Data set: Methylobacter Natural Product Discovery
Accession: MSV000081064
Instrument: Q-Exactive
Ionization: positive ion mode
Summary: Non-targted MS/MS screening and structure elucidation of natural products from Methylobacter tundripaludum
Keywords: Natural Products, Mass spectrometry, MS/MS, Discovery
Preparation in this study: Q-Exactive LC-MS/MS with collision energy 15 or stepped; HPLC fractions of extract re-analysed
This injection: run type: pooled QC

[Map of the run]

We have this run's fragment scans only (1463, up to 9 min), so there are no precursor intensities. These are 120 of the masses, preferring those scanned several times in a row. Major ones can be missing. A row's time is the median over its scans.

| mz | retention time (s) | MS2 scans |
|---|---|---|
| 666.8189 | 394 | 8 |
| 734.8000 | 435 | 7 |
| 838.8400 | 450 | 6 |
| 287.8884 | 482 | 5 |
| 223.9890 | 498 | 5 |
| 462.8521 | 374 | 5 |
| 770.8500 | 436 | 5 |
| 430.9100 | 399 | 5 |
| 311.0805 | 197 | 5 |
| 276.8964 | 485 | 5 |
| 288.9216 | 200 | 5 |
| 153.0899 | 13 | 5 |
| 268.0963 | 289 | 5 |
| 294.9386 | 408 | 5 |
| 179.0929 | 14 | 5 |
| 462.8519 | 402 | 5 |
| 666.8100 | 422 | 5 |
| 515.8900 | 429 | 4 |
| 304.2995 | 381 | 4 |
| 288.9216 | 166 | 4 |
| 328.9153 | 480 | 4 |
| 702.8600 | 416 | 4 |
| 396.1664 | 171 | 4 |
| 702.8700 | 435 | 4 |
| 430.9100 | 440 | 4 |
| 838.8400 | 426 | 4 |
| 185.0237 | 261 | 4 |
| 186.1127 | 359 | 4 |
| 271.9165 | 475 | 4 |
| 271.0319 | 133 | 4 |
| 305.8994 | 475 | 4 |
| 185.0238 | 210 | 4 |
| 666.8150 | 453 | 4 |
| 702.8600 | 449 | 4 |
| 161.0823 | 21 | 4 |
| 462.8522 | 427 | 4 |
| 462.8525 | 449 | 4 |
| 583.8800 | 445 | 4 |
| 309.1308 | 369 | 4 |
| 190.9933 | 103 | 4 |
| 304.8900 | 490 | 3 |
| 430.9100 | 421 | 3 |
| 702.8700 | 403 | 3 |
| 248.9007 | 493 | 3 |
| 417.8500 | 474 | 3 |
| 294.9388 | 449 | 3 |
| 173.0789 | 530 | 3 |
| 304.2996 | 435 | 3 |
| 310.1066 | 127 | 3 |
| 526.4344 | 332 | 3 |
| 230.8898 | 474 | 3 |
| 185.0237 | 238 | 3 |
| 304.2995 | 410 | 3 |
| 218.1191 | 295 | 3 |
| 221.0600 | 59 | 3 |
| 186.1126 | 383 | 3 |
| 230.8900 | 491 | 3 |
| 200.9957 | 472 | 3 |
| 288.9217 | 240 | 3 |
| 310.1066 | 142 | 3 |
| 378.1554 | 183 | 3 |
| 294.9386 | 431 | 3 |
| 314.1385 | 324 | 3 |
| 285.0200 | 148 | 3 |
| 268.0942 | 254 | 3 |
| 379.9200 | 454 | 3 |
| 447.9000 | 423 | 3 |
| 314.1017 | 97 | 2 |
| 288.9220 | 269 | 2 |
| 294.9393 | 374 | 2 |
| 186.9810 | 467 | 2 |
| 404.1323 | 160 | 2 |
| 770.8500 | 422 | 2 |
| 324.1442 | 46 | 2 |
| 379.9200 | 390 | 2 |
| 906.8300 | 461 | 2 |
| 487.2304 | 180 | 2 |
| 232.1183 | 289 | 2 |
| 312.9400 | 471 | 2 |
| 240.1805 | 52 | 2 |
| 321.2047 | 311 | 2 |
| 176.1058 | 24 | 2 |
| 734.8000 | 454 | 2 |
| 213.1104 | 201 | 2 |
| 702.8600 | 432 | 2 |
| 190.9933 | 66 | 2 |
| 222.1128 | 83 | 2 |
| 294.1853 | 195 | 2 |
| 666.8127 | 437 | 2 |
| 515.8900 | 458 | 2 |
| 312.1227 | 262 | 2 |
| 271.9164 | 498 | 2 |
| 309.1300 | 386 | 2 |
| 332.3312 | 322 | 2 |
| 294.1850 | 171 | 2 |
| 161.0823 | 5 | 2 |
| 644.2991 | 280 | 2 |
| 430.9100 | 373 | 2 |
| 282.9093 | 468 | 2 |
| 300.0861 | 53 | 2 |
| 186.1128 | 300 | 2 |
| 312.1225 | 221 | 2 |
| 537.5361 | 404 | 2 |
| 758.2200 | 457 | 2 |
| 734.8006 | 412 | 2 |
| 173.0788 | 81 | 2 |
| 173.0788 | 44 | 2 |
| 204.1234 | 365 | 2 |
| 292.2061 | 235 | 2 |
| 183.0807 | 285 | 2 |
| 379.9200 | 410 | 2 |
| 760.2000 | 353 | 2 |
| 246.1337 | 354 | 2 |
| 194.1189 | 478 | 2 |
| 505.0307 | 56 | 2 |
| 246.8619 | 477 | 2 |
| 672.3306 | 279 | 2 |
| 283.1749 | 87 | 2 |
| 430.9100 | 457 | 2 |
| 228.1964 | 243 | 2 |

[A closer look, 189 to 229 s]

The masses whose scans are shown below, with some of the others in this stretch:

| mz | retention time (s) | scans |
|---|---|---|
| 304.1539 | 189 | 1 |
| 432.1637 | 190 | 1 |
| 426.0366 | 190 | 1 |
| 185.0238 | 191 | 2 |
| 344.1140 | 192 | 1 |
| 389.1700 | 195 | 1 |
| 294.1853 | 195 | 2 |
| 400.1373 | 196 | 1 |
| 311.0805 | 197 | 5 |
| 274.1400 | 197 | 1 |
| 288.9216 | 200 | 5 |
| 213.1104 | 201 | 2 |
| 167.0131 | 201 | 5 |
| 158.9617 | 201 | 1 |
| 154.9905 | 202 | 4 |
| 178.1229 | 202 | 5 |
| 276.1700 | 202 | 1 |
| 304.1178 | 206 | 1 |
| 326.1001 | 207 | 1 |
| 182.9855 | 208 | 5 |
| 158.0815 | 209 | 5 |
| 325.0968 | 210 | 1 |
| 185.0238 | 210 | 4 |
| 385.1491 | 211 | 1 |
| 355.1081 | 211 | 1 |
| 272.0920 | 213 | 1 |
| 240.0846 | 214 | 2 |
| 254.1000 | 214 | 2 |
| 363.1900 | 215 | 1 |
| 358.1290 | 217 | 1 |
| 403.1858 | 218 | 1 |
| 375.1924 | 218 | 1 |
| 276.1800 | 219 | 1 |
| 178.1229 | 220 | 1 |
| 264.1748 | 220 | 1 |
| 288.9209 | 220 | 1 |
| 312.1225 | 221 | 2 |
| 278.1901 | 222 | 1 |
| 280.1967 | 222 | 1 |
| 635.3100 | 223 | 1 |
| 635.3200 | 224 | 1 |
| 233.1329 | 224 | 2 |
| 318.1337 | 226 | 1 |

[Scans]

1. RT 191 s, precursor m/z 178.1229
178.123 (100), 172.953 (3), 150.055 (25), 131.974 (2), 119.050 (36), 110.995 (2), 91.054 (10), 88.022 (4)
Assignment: Composition C11H16NO+; not identified further. Estimated probability 1.00.
Annotated peaks:
- 178.123 C11H16NO+ (precursor)
- 119.050 C8H7O+ (C3H9N lost)
- 91.054 C7H7+ (C4H9NO lost)
Ranked candidates for C11H16NO [M]+:
- [(E)-2-(4-hydroxyphenyl)ethenyl]-trimethylazanium, C[N+](C)(C)C=Cc1ccc(O)cc1 (0.12)
- trimethyl(phenacyl)azanium, C[N+](C)(C)CC(=O)c1ccccc1 (0.10)
- trimethyl-(4-methylbenzoyl)azanium, Cc1ccc(C(=O)[N+](C)(C)C)cc1 (0.06)
- (2-formylphenyl)methyl-trimethylazanium, C[N+](C)(C)Cc1ccccc1C=O (0.05)
- none of these (0.67)

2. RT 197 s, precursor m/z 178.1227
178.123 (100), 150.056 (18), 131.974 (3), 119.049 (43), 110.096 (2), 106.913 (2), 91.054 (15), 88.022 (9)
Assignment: Composition C11H16NO+; not identified further. Estimated probability 1.00.
Annotated peaks:
- 178.123 C11H16NO+ (precursor)
- 119.049 C8H7O+ (C3H9N lost)
- 110.096 C7H12N+ (C4H4O lost)
- 91.054 C7H7+ (C4H9NO lost)
Ranked candidates for C11H16NO [M]+:
- [(E)-2-(4-hydroxyphenyl)ethenyl]-trimethylazanium, C[N+](C)(C)C=Cc1ccc(O)cc1 (0.12)
- trimethyl(phenacyl)azanium, C[N+](C)(C)CC(=O)c1ccccc1 (0.10)
- trimethyl-(4-methylbenzoyl)azanium, Cc1ccc(C(=O)[N+](C)(C)C)cc1 (0.06)
- (2-formylphenyl)methyl-trimethylazanium, C[N+](C)(C)Cc1ccccc1C=O (0.05)
- none of these (0.67)

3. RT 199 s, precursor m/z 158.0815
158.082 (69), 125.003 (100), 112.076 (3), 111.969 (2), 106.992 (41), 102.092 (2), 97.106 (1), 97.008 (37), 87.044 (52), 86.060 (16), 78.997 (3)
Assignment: Tentative composition C7H12NO3+. Much of the strong signal is not assigned to this ion.

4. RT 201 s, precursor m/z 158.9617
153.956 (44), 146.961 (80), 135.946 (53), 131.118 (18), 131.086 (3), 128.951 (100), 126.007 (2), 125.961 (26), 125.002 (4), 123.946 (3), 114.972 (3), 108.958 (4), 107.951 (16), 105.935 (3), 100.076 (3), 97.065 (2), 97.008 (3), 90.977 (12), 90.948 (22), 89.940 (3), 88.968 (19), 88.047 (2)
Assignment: Likely salt cluster ion. Estimated probability 0.80.

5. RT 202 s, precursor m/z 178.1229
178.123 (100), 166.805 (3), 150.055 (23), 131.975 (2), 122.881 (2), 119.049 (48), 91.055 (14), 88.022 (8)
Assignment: Composition C11H16NO+; not identified further. Estimated probability 1.00.
Annotated peaks:
- 178.123 C11H16NO+ (precursor)
- 119.049 C8H7O+ (C3H9N lost)
- 91.055 C7H7+ (C4H9NO lost)
Ranked candidates for C11H16NO [M]+:
- [(E)-2-(4-hydroxyphenyl)ethenyl]-trimethylazanium, C[N+](C)(C)C=Cc1ccc(O)cc1 (0.12)
- trimethyl(phenacyl)azanium, C[N+](C)(C)CC(=O)c1ccccc1 (0.10)
- trimethyl-(4-methylbenzoyl)azanium, Cc1ccc(C(=O)[N+](C)(C)C)cc1 (0.06)
- (2-formylphenyl)methyl-trimethylazanium, C[N+](C)(C)Cc1ccccc1C=O (0.05)
- none of these (0.67)

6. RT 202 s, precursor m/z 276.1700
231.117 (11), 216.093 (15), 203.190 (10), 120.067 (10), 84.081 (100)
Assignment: Tentative formulas, best first: C15H22N3O2+ 0.23.

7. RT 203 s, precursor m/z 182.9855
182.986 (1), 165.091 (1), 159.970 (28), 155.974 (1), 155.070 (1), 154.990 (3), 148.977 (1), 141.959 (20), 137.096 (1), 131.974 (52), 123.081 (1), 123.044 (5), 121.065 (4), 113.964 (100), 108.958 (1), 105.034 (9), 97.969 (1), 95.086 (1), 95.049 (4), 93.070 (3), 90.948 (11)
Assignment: Likely inorganic or metal-containing ion. Estimated probability 0.80.

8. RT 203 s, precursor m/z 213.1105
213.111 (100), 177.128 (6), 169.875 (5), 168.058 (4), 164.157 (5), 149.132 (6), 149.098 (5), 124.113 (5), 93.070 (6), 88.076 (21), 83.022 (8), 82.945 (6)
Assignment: No annotation.

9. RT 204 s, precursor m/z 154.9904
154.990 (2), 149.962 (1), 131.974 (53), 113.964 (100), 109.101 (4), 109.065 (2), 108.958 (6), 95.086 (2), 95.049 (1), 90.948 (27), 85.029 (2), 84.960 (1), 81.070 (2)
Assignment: Probably not a sample metabolite as such: iron adduct ion, FeC4H7N2O+. Estimated probability 0.92.

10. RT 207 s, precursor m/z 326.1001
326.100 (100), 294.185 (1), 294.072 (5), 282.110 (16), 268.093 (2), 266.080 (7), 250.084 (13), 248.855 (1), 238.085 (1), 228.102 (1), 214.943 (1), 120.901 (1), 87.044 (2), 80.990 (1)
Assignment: C16H17NNaO5+; most likely C16H17NO5 as [M+Na]+. No structure assigned. Estimated probability 0.79.
Annotated peaks:
- 326.100 C16H17NNaO5+ (precursor)
- 294.072 C15H13NNaO4+ (CH4O lost)
- 282.110 C15H17NNaO3+ (CO2 lost)
- 266.080 C14H13NNaO3+ (C2H4O2 lost)
- 250.084 C14H13NNaO2+ (C2H4O3 lost)
- 238.085 C13H13NNaO2+ (C3H4O3 lost)
- 228.102 C14H14NO2+ (C2H3NaO3 lost)
- 87.044 C4H7O2+

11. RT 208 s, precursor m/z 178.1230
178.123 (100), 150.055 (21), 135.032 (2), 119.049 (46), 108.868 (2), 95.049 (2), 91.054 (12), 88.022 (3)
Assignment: Composition C11H16NO+; not identified further. Estimated probability 1.00.
Annotated peaks:
- 178.123 C11H16NO+ (precursor)
- 119.049 C8H7O+ (C3H9N lost)
- 95.049 C6H7O+ (C5H9N lost)
- 91.054 C7H7+ (C4H9NO lost)
Ranked candidates for C11H16NO [M]+:
- [(E)-2-(4-hydroxyphenyl)ethenyl]-trimethylazanium, C[N+](C)(C)C=Cc1ccc(O)cc1 (0.12)
- trimethyl(phenacyl)azanium, C[N+](C)(C)CC(=O)c1ccccc1 (0.10)
- trimethyl-(4-methylbenzoyl)azanium, Cc1ccc(C(=O)[N+](C)(C)C)cc1 (0.06)
- (2-formylphenyl)methyl-trimethylazanium, C[N+](C)(C)Cc1ccccc1C=O (0.05)
- none of these (0.67)

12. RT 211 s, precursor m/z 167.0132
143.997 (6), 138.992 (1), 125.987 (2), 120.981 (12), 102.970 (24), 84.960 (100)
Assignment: Likely inorganic or metal-containing ion. Estimated probability 0.80.

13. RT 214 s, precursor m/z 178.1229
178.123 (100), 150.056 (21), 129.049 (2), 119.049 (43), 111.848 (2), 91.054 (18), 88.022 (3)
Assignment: Composition C11H16NO+; not identified further. Estimated probability 1.00.
Annotated peaks:
- 178.123 C11H16NO+ (precursor)
- 119.049 C8H7O+ (C3H9N lost)
- 91.054 C7H7+ (C4H9NO lost)
Ranked candidates for C11H16NO [M]+:
- [(E)-2-(4-hydroxyphenyl)ethenyl]-trimethylazanium, C[N+](C)(C)C=Cc1ccc(O)cc1 (0.12)
- trimethyl(phenacyl)azanium, C[N+](C)(C)CC(=O)c1ccccc1 (0.10)
- trimethyl-(4-methylbenzoyl)azanium, Cc1ccc(C(=O)[N+](C)(C)C)cc1 (0.06)
- (2-formylphenyl)methyl-trimethylazanium, C[N+](C)(C)Cc1ccccc1C=O (0.05)
- none of these (0.67)

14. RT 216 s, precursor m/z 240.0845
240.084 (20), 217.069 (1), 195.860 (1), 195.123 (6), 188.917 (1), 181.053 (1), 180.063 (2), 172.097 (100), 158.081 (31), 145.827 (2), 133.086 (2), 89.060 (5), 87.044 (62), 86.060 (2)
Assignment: Tentative formulas, best first: C9H15NNaO5+ 0.14.

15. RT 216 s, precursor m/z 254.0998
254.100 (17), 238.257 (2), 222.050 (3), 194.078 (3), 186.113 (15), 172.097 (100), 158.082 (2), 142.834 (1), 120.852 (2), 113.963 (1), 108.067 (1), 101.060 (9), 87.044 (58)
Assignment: [M+Na]+ of C10H17NO5; best candidate, uncertain: 2-[acetyl(2-acetyloxyethyl)amino]ethyl acetate, CC(=O)OCCN(CCOC(C)=O)C(C)=O. Estimated probability 0.65. Class: Carboxylic acids and derivatives.
Annotated peaks:
- 254.100 C10H17NNaO5+ (precursor)
- 186.113 C9H16NO3+ (CHNaO2 lost)
- 172.097 C8H14NO3+ (C2H3NaO2 lost)
- 101.060 C5H9O2+
- 87.044 C4H7O2+
Ranked candidates for C10H17NO5 [M+Na]+:
- 2-[acetyl(2-acetyloxyethyl)amino]ethyl acetate, CC(=O)OCCN(CCOC(C)=O)C(C)=O (0.65)
- none of these (0.35)

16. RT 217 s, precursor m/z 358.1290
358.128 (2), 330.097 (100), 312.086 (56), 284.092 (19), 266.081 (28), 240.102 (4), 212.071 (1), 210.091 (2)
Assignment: C19H20NO6+; most likely C19H19NO6 as [M+H]+. No structure assigned. Estimated probability 0.87.
Annotated peaks:
- 358.128 C19H20NO6+ (precursor)
- 330.097 C17H16NO6+ (C2H4 lost)
- 312.086 C17H14NO5+ (C2H6O lost)
- 284.092 C16H14NO4+ (C3H6O2 lost)
- 266.081 C16H12NO3+ (C3H8O3 lost)
- 240.102 C15H14NO2+
Ranked candidates for C19H19NO6 [M+H]+:
- CCOC(=O)c1cn2c(cc1=O)-c1cc3c(cc1CC2)OCC(O)CO3 (0.10)
- none of these (0.90)

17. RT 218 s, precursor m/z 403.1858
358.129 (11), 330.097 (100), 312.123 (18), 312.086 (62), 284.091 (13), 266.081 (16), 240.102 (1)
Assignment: Mass differences fit C2H7N to 358.129, C3H9NO2 to 312.123.

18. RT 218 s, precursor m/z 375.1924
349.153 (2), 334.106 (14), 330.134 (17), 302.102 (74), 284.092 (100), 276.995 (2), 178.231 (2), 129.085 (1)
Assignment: Tentative composition C20H27N2O5+. Much of the strong signal is not assigned to this ion.

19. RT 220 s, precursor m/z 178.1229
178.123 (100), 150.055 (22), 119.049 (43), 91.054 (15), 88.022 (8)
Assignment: Composition C11H16NO+; not identified further. Estimated probability 1.00.
Annotated peaks:
- 178.123 C11H16NO+ (precursor)
- 119.049 C8H7O+ (C3H9N lost)
- 91.054 C7H7+ (C4H9NO lost)
Ranked candidates for C11H16NO [M]+:
- [(E)-2-(4-hydroxyphenyl)ethenyl]-trimethylazanium, C[N+](C)(C)C=Cc1ccc(O)cc1 (0.12)
- trimethyl(phenacyl)azanium, C[N+](C)(C)CC(=O)c1ccccc1 (0.10)
- trimethyl-(4-methylbenzoyl)azanium, Cc1ccc(C(=O)[N+](C)(C)C)cc1 (0.06)
- (2-formylphenyl)methyl-trimethylazanium, C[N+](C)(C)Cc1ccccc1C=O (0.05)
- none of these (0.67)

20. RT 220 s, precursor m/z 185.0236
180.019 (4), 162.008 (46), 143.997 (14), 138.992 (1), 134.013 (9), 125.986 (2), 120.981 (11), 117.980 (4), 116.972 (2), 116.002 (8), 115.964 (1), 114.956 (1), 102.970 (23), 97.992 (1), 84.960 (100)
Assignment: Probably not a sample metabolite as such: calcium adduct ion, CaC5H9N2O3+. Estimated probability 0.93.

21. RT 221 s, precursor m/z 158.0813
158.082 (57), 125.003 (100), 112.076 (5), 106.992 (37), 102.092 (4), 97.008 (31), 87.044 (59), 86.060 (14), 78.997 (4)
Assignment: Tentative composition C7H12NO3+. Much of the strong signal is not assigned to this ion.

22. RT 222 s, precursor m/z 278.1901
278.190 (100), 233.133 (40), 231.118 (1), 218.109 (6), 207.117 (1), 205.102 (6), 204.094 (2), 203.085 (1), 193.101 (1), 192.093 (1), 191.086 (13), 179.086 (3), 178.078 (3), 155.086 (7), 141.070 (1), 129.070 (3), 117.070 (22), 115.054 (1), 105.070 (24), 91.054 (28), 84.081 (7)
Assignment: Putatively Amitriptyline (C20H23N, [M+H]+): CN(C)CCC=C1c2ccccc2CCc2ccccc21. Compound class: Dibenzocycloheptenes.
Annotated peaks:
- 278.190 C20H24N+ (precursor)
- 233.133 C18H17+ (C2H7N lost)
- 218.109 C17H14+•
- 207.117 C16H15+ (*C=C1c2ccccc2CCc2ccccc21)
- 205.102 C16H13+ (*C=C1c2ccccc2CCc2ccccc21)
- 193.101 C15H13+ (C5H11N lost)
- 191.086 C15H11+ (C5H13N lost)
- 179.086 C14H11+ (C6H13N lost)
- 155.086 C12H11+
- 141.070 C11H9+
- 129.070 C10H9+
- 117.070 C9H9+
- 115.054 C9H7+
- 105.070 C8H9+
- 91.054 C7H7+ benzyl/tropylium
- 84.081 C5H10N+

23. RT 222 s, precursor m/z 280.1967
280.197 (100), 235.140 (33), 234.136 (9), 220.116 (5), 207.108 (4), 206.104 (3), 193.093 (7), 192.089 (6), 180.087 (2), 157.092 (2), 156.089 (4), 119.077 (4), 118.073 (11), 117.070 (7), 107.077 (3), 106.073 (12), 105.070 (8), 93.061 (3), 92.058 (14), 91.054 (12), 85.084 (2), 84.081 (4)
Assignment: Tentative composition C20H24N+. The selected precursor is its M+2 isotope peak.

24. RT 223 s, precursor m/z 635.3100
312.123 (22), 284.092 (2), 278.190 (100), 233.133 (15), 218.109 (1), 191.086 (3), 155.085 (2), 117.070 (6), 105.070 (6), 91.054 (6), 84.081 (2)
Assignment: Unknown.

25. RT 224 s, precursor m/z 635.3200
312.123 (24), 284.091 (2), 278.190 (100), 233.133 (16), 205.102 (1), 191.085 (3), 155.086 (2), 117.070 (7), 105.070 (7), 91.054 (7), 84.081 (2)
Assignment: Not annotated.

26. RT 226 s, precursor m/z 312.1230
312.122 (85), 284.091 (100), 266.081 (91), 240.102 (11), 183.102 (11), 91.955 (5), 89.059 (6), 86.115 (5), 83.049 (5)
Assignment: Composition C18H18NO4+; not identified further. Estimated probability 1.00.
Annotated peaks:
- 312.122 C18H18NO4+ (precursor)
- 284.091 C16H14NO4+ (C2H4 lost)
- 266.081 C16H12NO3+ (C2H6O lost)
- 240.102 C15H14NO2+ (C3H4O2 lost)
- 83.049 C5H7O+

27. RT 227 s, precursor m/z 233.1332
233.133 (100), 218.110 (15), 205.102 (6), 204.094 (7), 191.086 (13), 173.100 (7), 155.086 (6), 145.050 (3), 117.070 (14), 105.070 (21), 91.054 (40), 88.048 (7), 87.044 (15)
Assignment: Composition C18H17+; not identified further. Possibly formed in the source. Estimated probability 1.00.
Annotated peaks:
- 233.133 C18H17+ (precursor)
- 218.110 C17H14+•
- 205.102 C16H13+ (C2H4 lost)
- 204.094 C16H12+•
- 191.086 C15H11+ (C3H6 lost)
- 155.086 C12H11+ (C6H6 lost)
- 117.070 C9H9+
- 105.070 C8H9+
- 91.054 C7H7+

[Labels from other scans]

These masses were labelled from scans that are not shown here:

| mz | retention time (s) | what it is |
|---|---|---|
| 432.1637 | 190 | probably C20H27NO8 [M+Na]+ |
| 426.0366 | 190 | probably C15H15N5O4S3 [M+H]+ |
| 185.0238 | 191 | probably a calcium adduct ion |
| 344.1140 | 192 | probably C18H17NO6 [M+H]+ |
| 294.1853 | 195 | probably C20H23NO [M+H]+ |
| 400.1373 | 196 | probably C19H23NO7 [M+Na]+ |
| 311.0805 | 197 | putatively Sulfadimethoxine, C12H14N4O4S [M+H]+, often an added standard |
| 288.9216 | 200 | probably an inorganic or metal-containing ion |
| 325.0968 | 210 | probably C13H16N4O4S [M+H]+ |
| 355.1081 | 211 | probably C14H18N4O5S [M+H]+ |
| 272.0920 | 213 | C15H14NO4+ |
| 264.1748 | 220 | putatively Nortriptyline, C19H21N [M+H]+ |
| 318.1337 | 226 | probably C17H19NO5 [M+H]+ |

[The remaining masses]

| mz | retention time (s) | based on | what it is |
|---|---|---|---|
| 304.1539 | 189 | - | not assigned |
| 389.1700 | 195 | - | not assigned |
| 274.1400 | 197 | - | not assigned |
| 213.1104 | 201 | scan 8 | not assigned |
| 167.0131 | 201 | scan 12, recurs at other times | probably an inorganic or metal-containing ion (perhaps background, or a peak's tail) |
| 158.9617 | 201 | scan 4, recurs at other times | probably a salt cluster ion (perhaps background, or a peak's tail) |
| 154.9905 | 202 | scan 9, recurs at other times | probably an iron adduct ion (perhaps background, or a peak's tail) |
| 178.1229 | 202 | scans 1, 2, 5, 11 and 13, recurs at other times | C11H16NO+ (perhaps background, or a peak's tail) |
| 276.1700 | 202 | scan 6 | not assigned |
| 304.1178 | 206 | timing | probably [M+H]+ of the molecule that gives 326.1001 (C16H17NO5) |
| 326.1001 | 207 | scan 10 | probably C16H17NO5 [M+Na]+ |
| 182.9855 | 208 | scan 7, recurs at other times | probably an inorganic or metal-containing ion (perhaps background, or a peak's tail) |
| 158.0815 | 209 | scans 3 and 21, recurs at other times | tentatively C7H12NO3+ (the spectrum may be mixed) (perhaps background, or a peak's tail) |
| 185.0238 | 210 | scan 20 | probably a calcium adduct ion |
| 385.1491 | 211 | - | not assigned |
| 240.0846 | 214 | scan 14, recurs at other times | not assigned (perhaps background, or a peak's tail) |
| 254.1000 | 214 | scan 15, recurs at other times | tentatively 2-[acetyl(2-acetyloxyethyl)amino]ethyl acetate, C10H17NO5 [M+Na]+, usually a lab contaminant (perhaps background, or a peak's tail) |
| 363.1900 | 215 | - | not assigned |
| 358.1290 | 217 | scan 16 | probably C19H19NO6 [M+H]+ |
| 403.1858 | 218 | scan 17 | not assigned |
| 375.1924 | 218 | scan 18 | tentatively C20H27N2O5+ (the spectrum may be mixed) |
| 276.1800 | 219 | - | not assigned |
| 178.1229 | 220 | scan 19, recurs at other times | C11H16NO+ (perhaps background, or a peak's tail) |
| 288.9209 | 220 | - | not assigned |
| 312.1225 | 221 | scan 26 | C18H18NO4+ |
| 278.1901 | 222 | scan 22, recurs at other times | putatively Amitriptyline, C20H23N [M+H]+ (perhaps background, or a peak's tail) |
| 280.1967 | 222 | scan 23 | perhaps an isotope peak of C20H24N+ |
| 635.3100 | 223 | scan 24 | not assigned |
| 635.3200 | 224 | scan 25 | not assigned |
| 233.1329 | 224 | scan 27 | C18H17+ |

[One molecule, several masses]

- At 207 s, 2 masses probably come from one molecule, C16H17NO5: 326.1001 [M+Na]+ and 304.1178 [M+H]+.